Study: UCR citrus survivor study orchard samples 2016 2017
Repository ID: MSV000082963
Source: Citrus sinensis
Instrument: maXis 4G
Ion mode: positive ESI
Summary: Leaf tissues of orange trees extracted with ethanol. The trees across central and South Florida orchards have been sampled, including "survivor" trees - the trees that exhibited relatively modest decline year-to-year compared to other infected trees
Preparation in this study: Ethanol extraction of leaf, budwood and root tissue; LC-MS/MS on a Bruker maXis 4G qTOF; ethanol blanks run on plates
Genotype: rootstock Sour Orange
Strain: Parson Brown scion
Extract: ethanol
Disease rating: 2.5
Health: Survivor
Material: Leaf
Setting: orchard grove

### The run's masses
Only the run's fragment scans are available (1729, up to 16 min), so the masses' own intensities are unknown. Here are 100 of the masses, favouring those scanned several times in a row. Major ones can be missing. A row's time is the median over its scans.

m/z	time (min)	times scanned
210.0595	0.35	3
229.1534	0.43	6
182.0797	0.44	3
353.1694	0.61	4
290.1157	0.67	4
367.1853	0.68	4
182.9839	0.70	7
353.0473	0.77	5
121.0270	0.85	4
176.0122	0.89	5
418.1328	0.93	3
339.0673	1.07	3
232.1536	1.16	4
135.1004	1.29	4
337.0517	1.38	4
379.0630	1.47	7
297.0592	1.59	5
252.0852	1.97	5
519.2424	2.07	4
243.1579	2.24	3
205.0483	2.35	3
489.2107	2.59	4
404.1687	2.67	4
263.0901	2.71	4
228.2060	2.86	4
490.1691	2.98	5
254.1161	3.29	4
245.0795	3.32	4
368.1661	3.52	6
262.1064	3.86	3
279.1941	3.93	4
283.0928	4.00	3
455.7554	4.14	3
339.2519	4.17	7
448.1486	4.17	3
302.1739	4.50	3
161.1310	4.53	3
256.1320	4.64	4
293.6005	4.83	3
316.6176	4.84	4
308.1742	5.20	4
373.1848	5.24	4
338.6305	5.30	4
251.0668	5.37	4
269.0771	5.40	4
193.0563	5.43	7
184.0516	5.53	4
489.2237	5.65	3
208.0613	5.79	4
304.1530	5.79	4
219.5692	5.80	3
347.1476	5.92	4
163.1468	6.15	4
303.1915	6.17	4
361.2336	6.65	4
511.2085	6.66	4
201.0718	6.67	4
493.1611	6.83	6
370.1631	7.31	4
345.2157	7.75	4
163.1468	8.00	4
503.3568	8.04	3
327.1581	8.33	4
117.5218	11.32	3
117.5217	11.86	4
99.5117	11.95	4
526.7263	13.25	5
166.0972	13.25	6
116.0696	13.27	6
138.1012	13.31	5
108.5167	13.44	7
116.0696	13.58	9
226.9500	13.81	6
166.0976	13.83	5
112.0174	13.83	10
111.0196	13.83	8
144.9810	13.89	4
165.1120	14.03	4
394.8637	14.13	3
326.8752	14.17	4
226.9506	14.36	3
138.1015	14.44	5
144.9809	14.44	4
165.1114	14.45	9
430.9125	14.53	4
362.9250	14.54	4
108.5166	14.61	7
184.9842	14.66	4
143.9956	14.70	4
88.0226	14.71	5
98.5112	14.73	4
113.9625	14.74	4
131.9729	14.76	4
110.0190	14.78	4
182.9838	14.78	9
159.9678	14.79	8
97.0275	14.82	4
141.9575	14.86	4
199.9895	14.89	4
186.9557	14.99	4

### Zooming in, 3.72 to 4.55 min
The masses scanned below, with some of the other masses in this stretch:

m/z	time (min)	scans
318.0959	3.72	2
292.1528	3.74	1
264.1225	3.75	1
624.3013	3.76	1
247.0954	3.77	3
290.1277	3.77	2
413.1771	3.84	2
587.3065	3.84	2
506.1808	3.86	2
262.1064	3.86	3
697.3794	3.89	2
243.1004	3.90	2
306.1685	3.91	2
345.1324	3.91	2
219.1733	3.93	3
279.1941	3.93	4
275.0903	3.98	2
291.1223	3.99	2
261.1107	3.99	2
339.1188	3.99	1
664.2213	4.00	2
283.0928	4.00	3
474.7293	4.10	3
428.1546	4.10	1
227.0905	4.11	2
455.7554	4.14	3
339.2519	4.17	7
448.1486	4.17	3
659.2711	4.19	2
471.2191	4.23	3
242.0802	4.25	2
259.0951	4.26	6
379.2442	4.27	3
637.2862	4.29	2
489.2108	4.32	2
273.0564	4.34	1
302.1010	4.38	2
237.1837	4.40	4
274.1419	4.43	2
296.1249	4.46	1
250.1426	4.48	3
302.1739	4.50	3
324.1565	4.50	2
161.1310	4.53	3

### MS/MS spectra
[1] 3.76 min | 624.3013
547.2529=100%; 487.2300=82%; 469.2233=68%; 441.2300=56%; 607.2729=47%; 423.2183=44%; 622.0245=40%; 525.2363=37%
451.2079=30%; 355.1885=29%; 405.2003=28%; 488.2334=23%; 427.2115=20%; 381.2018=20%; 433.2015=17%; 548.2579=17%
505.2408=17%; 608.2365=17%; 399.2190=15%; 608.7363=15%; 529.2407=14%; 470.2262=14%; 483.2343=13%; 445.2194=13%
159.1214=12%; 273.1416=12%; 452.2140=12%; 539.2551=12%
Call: Ion C31H46NO12+, likely [M+NH4]+ of C31H42O12; structure open.
Peak formulas, by exact mass: 607.2729 = C31H43O12+ (loss of NH3); 547.2529 = C29H39O10+ (loss of C2H7NO2); 529.2407 = C29H37O9+; 505.2408 = C27H37O9+ (loss of C4H9NO3); 487.2300 = C27H35O8+ (loss of C4H11NO4); 483.2343 = C28H35O7+; 469.2233 = C20H37O12+ (loss of C11H9N); 445.2194 = C25H33O7+ (loss of C6H13NO5); 441.2300 = C19H37O11+ (loss of C12H9NO); 433.2015 = C20H33O10+ (loss of C11H13NO2); 423.2183 = C19H35O10+; 399.2190 = C17H35O10+; 381.2018 = C24H29O4+; 355.1885 = C22H27O4+

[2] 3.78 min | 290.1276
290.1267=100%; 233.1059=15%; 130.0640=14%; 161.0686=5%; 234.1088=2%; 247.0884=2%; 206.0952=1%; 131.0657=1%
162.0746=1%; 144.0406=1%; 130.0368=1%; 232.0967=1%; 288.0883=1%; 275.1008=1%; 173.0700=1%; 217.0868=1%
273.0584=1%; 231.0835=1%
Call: Ion C18H16N3O+, likely [M+H]+ of C18H15N3O; structure open.
Peak formulas, by exact mass: 290.1267 = precursor; 233.1059 = C16H13N2+ (loss of C2H3NO); 206.0952 = C15H12N+ (loss of C3H4N2O); 161.0686 = C9H9N2O+ (loss of C9H7N); 130.0640 = C9H8N+ (loss of C9H8N2O)

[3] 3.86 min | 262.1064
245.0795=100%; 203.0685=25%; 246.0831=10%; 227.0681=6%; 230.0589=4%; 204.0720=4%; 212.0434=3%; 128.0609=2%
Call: Ion formula C14H16NO4+; adduct and structure open.
Peak formulas, by exact mass: 245.0795 = C14H13O4+ (loss of NH3); 227.0681 = C14H11O3+ (loss of H2O + NH3); 203.0685 = C12H11O3+ (loss of C2H5NO)

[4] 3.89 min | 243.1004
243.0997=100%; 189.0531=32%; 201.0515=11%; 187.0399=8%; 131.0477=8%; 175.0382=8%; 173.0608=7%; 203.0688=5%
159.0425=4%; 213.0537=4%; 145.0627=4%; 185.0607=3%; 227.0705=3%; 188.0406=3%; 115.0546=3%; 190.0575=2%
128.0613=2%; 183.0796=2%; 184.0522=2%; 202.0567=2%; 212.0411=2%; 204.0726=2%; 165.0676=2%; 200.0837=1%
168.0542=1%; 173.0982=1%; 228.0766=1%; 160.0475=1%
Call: Ion formula C15H15O3+; adduct and structure open. Likely class: Coumarins and derivatives.
Peak formulas, by exact mass: 243.0997 = precursor; 213.0537 = C13H9O3+ (loss of C2H6); 203.0688 = C12H11O3+ (loss of C3H4); 201.0515 = C12H9O3+ (loss of C3H6); 189.0531 = C11H9O3+ (loss of C4H6); 183.0796 = C13H11O+ (loss of C2H4O2); 175.0382 = C10H7O3+ (loss of C5H8); 165.0676 = C13H9+ (loss of C2H6O3); 159.0425 = C10H7O2+ (loss of C5H8O); 145.0627 = C10H9O+ (loss of C5H6O2); 131.0477 = C9H7O+ (loss of C6H8O2); 115.0546 = C9H7+ (loss of C6H8O3)

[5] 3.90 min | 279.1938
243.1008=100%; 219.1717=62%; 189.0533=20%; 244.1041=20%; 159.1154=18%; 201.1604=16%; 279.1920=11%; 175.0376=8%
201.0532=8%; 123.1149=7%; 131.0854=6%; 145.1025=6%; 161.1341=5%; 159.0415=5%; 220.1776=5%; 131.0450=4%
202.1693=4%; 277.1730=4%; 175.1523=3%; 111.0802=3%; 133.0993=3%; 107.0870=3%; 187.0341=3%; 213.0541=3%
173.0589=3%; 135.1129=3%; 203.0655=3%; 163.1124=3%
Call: Best ion formula, uncertain: C17H27O3+. Much of the strong signal is not assigned to this ion.

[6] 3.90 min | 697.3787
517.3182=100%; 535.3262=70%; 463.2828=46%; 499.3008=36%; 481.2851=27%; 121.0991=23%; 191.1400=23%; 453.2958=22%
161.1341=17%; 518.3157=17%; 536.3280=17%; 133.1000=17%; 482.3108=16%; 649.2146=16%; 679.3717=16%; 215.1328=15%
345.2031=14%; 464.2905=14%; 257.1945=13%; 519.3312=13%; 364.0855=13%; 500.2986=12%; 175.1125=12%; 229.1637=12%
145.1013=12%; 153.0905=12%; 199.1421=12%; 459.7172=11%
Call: Best ion formula, uncertain: C36H57O13+.
Possible structures for C36H56O13 [M+H]+ (probability): CC1(C)CCC2(C(=O)OC3OC(CO)C(O)C(O)C3O)CCC3(C)C(=CC(=O)C4C5(C)CC(O)C(O)C(C)(CO)C5C(O)CC43C)C2C1O, p=14%; CC1(C)C(=O)C(OC2OC(CO)C(O)C(O)C2O)CC2C1=CCC1C2(C)C(=O)CC2(C)C(C(C)(O)C(=O)CC(O)C(C)(C)O)C(O)CC12C, p=6%; other, p=80%
Peak formulas, by exact mass: 535.3262 = C30H47O8+ (loss of C6H10O5); 519.3312 = C30H47O7+ (loss of C6H10O6); 517.3182 = C23H49O12+ (loss of C13H8O); 499.3008 = C30H43O6+ (loss of C6H14O7); 463.2828 = C23H43O9+; 453.2958 = C29H41O4+; 345.2031 = C21H29O4+; 191.1400 = C13H19O+; 153.0905 = C9H13O2+; 145.1013 = C11H13+; 133.1000 = C10H13+; 121.0991 = C9H13+

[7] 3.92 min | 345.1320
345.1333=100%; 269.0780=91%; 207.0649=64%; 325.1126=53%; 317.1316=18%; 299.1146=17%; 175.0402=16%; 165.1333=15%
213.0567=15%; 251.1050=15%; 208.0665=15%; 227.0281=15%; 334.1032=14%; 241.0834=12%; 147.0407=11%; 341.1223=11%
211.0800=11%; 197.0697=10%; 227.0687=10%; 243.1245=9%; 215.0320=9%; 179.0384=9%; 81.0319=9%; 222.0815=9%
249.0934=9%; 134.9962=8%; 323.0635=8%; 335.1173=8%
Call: Best ion formula, uncertain: C19H21O6+. This scan alone may not settle the call.

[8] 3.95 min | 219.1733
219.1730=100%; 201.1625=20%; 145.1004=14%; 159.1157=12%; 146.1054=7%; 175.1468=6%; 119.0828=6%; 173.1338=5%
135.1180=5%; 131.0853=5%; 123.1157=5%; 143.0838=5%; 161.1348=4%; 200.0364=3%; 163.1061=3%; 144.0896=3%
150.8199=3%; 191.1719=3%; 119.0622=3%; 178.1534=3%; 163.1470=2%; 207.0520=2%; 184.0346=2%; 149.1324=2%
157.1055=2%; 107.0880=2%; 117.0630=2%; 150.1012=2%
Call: Ion formula C15H23O+; adduct and structure open.
Peak formulas, by exact mass: 219.1730 = precursor; 201.1625 = C15H21+ (loss of H2O); 175.1468 = C13H19+ (loss of C2H4O); 163.1470 = C12H19+ (loss of C3H4O); 159.1157 = C12H15+ (loss of C3H8O); 149.1324 = C11H17+ (loss of C4H6O); 145.1004 = C11H13+ (loss of C4H10O); 131.0853 = C10H11+ (loss of C5H12O); 123.1157 = C9H15+ (loss of C6H8O)

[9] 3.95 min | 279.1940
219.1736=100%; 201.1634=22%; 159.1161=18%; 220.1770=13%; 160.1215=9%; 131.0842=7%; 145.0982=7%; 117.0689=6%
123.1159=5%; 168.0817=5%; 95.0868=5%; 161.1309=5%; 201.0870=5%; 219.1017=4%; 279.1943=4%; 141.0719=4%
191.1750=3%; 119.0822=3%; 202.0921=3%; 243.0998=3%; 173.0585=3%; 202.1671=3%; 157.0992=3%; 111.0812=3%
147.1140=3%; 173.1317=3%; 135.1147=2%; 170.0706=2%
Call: Ion formula C17H27O3+; adduct and structure open.
Peak formulas, by exact mass: 279.1943 = precursor; 219.1736 = C15H23O+ (loss of C2H4O2); 201.1634 = C15H21+ (loss of C2H6O3); 161.1309 = C12H17+ (loss of C5H10O3); 159.1161 = C12H15+ (loss of C5H12O3); 131.0842 = C10H11+ (loss of C7H16O3); 123.1159 = C9H15+ (loss of C8H12O3); 117.0689 = C9H9+ (loss of C8H18O3)

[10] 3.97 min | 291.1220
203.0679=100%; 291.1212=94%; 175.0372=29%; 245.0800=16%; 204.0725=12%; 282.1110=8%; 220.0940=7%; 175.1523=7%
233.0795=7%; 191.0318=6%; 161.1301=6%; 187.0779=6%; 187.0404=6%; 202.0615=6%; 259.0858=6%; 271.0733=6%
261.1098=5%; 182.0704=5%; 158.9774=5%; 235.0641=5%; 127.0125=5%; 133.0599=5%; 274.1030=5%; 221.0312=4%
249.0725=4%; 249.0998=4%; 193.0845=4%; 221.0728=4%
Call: Ion C16H19O5+, likely [M+H]+ of C16H18O5; structure open. Likely class: Coumarins and derivatives.
Possible structures for C16H18O5 [M+H]+ (probability): CCOC1c2c(ccc3ccc(=O)oc23)OC(C)(C)C1O, p=44%; other, p=56%
Peak formulas, by exact mass: 291.1212 = precursor; 261.1098 = C15H17O4+ (loss of CH2O); 249.0725 = C13H13O5+ (loss of C3H6); 245.0800 = C14H13O4+ (loss of C2H6O); 233.0795 = C13H13O4+ (loss of C3H6O); 203.0679 = C12H11O3+ (loss of C4H8O2); 193.0845 = C11H13O3+ (loss of C5H6O2); 191.0318 = C10H7O4+ (loss of C6H12O); 175.0372 = C10H7O3+ (loss of C6H12O2); 161.1301 = C12H17+ (loss of C4H2O5)

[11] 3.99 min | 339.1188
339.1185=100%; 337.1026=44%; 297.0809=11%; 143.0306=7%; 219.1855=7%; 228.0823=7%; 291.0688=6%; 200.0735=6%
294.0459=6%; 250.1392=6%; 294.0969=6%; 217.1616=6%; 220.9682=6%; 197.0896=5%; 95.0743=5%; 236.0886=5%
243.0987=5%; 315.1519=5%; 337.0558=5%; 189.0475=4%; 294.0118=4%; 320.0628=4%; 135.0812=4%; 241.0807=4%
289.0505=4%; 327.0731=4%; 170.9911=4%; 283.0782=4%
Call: Neutral losses: CH3NO to 294.0969. Tentative formulas, best first: C15H19N2O7+, score 0.18. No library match.

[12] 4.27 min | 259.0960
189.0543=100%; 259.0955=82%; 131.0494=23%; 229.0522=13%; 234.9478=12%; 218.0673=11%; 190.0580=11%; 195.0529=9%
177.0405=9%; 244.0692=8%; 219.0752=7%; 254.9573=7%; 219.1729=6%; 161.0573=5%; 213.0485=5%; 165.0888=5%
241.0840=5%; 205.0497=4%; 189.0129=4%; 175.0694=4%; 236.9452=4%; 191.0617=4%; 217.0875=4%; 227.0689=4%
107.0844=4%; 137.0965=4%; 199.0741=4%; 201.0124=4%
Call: Ion C15H15O4+, likely [M+H]+ of C15H14O4; structure open. Likely class: Coumarins and derivatives.
Peak formulas, by exact mass: 259.0955 = precursor; 241.0840 = C15H13O3+ (loss of H2O); 189.0543 = C11H9O3+ (loss of C4H6O); 161.0573 = C10H9O2+ (loss of C5H6O2); 131.0494 = C9H7O+ (loss of C6H8O3)

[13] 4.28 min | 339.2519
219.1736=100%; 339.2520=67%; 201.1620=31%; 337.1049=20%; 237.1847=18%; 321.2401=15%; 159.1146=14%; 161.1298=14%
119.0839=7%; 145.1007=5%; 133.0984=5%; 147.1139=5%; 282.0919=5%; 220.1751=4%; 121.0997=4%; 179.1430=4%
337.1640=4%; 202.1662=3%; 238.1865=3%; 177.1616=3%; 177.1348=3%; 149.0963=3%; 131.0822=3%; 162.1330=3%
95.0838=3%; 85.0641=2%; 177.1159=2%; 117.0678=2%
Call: Ion C20H35O4+, likely [M+H]+ of C20H34O4; structure open.
Peak formulas, by exact mass: 339.2520 = precursor; 321.2401 = C20H33O3+ (loss of H2O); 237.1847 = C15H25O2+ (loss of C5H10O2); 219.1736 = C15H23O+ (loss of C5H12O3); 179.1430 = C12H19O+ (loss of C8H16O3); 161.1298 = C12H17+ (loss of C8H18O4); 159.1146 = C12H15+; 145.1007 = C11H13+; 121.0997 = C9H13+; 119.0839 = C9H11+

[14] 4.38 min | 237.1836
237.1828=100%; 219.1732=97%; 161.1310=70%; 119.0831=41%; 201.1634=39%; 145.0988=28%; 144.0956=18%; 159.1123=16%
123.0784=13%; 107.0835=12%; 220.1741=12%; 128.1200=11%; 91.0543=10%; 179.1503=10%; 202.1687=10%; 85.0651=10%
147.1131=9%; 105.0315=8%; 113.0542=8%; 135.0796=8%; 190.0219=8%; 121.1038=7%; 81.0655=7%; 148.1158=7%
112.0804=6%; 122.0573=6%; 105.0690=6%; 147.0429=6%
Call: Ion formula C15H25O2+; adduct and structure open.
Peak formulas, by exact mass: 237.1828 = precursor; 219.1732 = C15H23O+ (loss of H2O); 201.1634 = C15H21+ (loss of 2 H2O); 161.1310 = C12H17+ (loss of C3H8O2); 135.0796 = C9H11O+ (loss of C6H14O); 123.0784 = C8H11O+ (loss of C7H14O); 119.0831 = C9H11+ (loss of C6H14O2); 107.0835 = C8H11+ (loss of C7H14O2); 105.0690 = C8H9+ (loss of C7H16O2); 105.0315 = C7H5O+; 91.0543 = C7H7+ (loss of C8H18O2); 85.0651 = C5H9O+ (loss of C10H16O)

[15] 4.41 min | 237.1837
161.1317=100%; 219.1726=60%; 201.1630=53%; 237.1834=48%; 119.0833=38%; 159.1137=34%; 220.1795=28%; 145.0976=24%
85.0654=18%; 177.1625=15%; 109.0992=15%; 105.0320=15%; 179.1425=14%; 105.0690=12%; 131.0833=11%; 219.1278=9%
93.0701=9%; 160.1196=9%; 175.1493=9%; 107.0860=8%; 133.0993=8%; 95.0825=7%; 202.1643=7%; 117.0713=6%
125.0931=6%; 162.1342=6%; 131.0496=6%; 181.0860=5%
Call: Ion formula C15H25O2+; adduct and structure open.
Peak formulas, by exact mass: 237.1834 = precursor; 219.1726 = C15H23O+ (loss of H2O); 201.1630 = C15H21+ (loss of 2 H2O); 179.1425 = C12H19O+ (loss of C3H6O); 177.1625 = C13H21+ (loss of C2H4O2); 161.1317 = C12H17+ (loss of C3H8O2); 133.0993 = C10H13+ (loss of C5H12O2); 119.0833 = C9H11+ (loss of C6H14O2); 109.0992 = C8H13+ (loss of C7H12O2); 107.0860 = C8H11+ (loss of C7H14O2); 105.0690 = C8H9+ (loss of C7H16O2); 105.0320 = C7H5O+; 93.0701 = C7H9+ (loss of C8H16O2); 85.0654 = C5H9O+ (loss of C10H16O)

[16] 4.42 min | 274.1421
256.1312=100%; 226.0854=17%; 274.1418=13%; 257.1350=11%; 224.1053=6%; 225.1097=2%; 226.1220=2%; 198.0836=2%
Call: Ion C16H20NO3+, likely [M+H]+ of C16H19NO3; structure open. Likely class: Quinolines and derivatives.
Possible structures for C16H19NO3 [M+H]+ (probability): COc1c(C=CC(C)(C)O)c(=O)n(C)c2ccccc12, p=45%; other, p=55%
Peak formulas, by exact mass: 274.1418 = precursor; 256.1312 = C16H18NO2+ (loss of H2O); 226.0854 = C14H12NO2+; 224.1053 = C15H14NO+

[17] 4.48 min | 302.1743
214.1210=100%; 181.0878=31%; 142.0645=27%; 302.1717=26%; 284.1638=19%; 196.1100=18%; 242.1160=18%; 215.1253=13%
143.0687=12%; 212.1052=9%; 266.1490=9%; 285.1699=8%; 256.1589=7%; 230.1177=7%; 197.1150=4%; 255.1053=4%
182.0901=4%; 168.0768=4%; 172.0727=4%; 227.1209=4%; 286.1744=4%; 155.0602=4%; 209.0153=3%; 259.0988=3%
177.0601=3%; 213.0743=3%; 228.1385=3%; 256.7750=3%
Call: Ion C18H24NO3+, likely [M+H]+ of C18H23NO3; structure open.
Peak formulas, by exact mass: 302.1717 = precursor; 284.1638 = C18H22NO2+ (loss of H2O); 242.1160 = C15H16NO2+ (loss of C3H8O); 214.1210 = C14H16NO+ (loss of C4H8O2); 212.1052 = C14H14NO+ (loss of C4H10O2); 196.1100 = C14H14N+ (loss of C4H10O3); 142.0645 = C10H8N+ (loss of C8H16O3)

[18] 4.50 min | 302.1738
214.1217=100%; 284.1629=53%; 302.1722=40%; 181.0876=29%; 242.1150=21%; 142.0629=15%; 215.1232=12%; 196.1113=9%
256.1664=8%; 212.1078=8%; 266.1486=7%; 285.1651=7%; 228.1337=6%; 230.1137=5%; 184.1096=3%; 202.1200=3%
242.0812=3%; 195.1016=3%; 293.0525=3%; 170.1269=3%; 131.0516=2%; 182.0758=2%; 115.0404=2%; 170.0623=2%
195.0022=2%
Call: Ion C18H24NO3+, likely [M+H]+ of C18H23NO3; structure open.
Peak formulas, by exact mass: 302.1722 = precursor; 284.1629 = C18H22NO2+ (loss of H2O); 256.1664 = C17H22NO+ (loss of CH2O2); 242.1150 = C15H16NO2+ (loss of C3H8O); 230.1137 = C14H16NO2+ (loss of C4H8O); 214.1217 = C14H16NO+ (loss of C4H8O2); 196.1113 = C14H14N+ (loss of C4H10O3); 142.0629 = C10H8N+ (loss of C8H16O3)

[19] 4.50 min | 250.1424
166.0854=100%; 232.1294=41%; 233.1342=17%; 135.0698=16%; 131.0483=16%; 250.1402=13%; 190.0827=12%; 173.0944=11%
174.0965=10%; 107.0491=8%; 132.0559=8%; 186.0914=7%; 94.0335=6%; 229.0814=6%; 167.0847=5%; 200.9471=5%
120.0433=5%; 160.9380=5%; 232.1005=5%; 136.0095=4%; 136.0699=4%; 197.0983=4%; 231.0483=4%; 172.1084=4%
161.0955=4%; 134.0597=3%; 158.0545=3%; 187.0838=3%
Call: Ion formula C14H20NO3+; adduct and structure open. Likely class: Phenol ethers.
Peak formulas, by exact mass: 250.1402 = precursor; 232.1294 = C14H18NO2+ (loss of H2O); 186.0914 = C12H12NO+; 173.0944 = C12H13O+ (loss of C2H7NO2); 167.0847 = C13H11+; 166.0854 = C9H12NO2+ (loss of C5H8O); 131.0483 = C9H7O+ (loss of C5H13NO2); 120.0433 = C7H6NO+ (loss of C7H14O2); 107.0491 = C7H7O+ (loss of C7H13NO2)

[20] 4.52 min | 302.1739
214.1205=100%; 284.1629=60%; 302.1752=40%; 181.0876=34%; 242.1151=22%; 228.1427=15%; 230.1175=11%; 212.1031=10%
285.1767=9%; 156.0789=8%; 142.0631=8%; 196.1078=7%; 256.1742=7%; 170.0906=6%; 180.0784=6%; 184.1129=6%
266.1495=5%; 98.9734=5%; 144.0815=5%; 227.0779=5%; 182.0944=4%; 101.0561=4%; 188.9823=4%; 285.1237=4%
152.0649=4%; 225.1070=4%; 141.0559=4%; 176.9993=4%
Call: Ion C18H24NO3+, likely [M+H]+ of C18H23NO3; structure open. Likely class: Indoles and derivatives.
Peak formulas, by exact mass: 302.1752 = precursor; 284.1629 = C18H22NO2+ (loss of H2O); 266.1495 = C18H20NO+ (loss of 2 H2O); 242.1151 = C15H16NO2+ (loss of C3H8O); 230.1175 = C14H16NO2+ (loss of C4H8O); 214.1205 = C14H16NO+ (loss of C4H8O2); 182.0944 = C13H12N+ (loss of C5H12O3); 156.0789 = C11H10N+ (loss of C7H14O3); 142.0631 = C10H8N+ (loss of C8H16O3)

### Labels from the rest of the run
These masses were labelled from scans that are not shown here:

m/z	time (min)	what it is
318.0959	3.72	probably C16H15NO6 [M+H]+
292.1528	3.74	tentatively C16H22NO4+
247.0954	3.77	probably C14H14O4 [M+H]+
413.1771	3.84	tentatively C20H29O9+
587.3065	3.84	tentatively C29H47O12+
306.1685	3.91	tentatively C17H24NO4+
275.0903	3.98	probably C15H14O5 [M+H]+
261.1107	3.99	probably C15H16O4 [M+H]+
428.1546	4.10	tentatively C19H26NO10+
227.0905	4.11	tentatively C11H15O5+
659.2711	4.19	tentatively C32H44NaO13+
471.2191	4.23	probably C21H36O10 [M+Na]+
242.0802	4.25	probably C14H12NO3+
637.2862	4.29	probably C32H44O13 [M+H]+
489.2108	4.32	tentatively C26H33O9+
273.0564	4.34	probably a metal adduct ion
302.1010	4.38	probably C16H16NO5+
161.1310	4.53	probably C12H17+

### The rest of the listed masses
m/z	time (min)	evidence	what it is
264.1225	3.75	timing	probably [M+NH4]+ of the molecule that gives 247.0954 (C14H14O4)
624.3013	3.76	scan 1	probably C31H42O12 [M+NH4]+
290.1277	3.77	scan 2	probably C18H15N3O [M+H]+
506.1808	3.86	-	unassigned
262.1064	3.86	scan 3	C14H16NO4+
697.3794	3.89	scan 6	tentatively C36H57O13+
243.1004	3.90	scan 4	C15H15O3+
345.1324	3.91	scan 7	tentatively C19H21O6+
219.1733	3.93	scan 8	C15H23O+
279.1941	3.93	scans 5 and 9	tentatively C17H27O3+ (the spectrum may be mixed)
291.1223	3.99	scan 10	probably C16H18O5 [M+H]+
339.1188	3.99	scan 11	unassigned
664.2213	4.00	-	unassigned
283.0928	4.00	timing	probably [M+Na]+ of the molecule that gives 261.1107 (C15H16O4)
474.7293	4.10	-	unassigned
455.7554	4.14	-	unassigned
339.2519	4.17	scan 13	probably C20H34O4 [M+H]+
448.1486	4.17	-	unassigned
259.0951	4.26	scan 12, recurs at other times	probably C15H14O4 [M+H]+ (perhaps background, or a peak's tail)
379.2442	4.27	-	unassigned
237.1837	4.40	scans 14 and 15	C15H25O2+
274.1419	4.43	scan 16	probably C16H19NO3 [M+H]+
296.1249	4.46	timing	probably [M+Na]+ of the molecule that gives 274.1419 (C16H19NO3)
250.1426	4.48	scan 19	C14H20NO3+
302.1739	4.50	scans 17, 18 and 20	probably C18H23NO3 [M+H]+
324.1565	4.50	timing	probably [M+Na]+ of the molecule that gives 302.1739 (C18H23NO3)

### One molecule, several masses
- At 3.77 min, 2 masses probably come from one molecule, C14H14O4: 247.0954 [M+H]+ and 264.1225 [M+NH4]+.
- At 3.99 min, 2 masses probably come from one molecule, C15H16O4: 261.1107 [M+H]+ and 283.0928 [M+Na]+.
- At 4.43 min, 2 masses probably come from one molecule, C16H19NO3: 274.1419 [M+H]+ and 296.1249 [M+Na]+.
- At 4.50 min, 2 masses probably come from one molecule, C18H23NO3: 302.1739 [M+H]+ and 324.1565 [M+Na]+.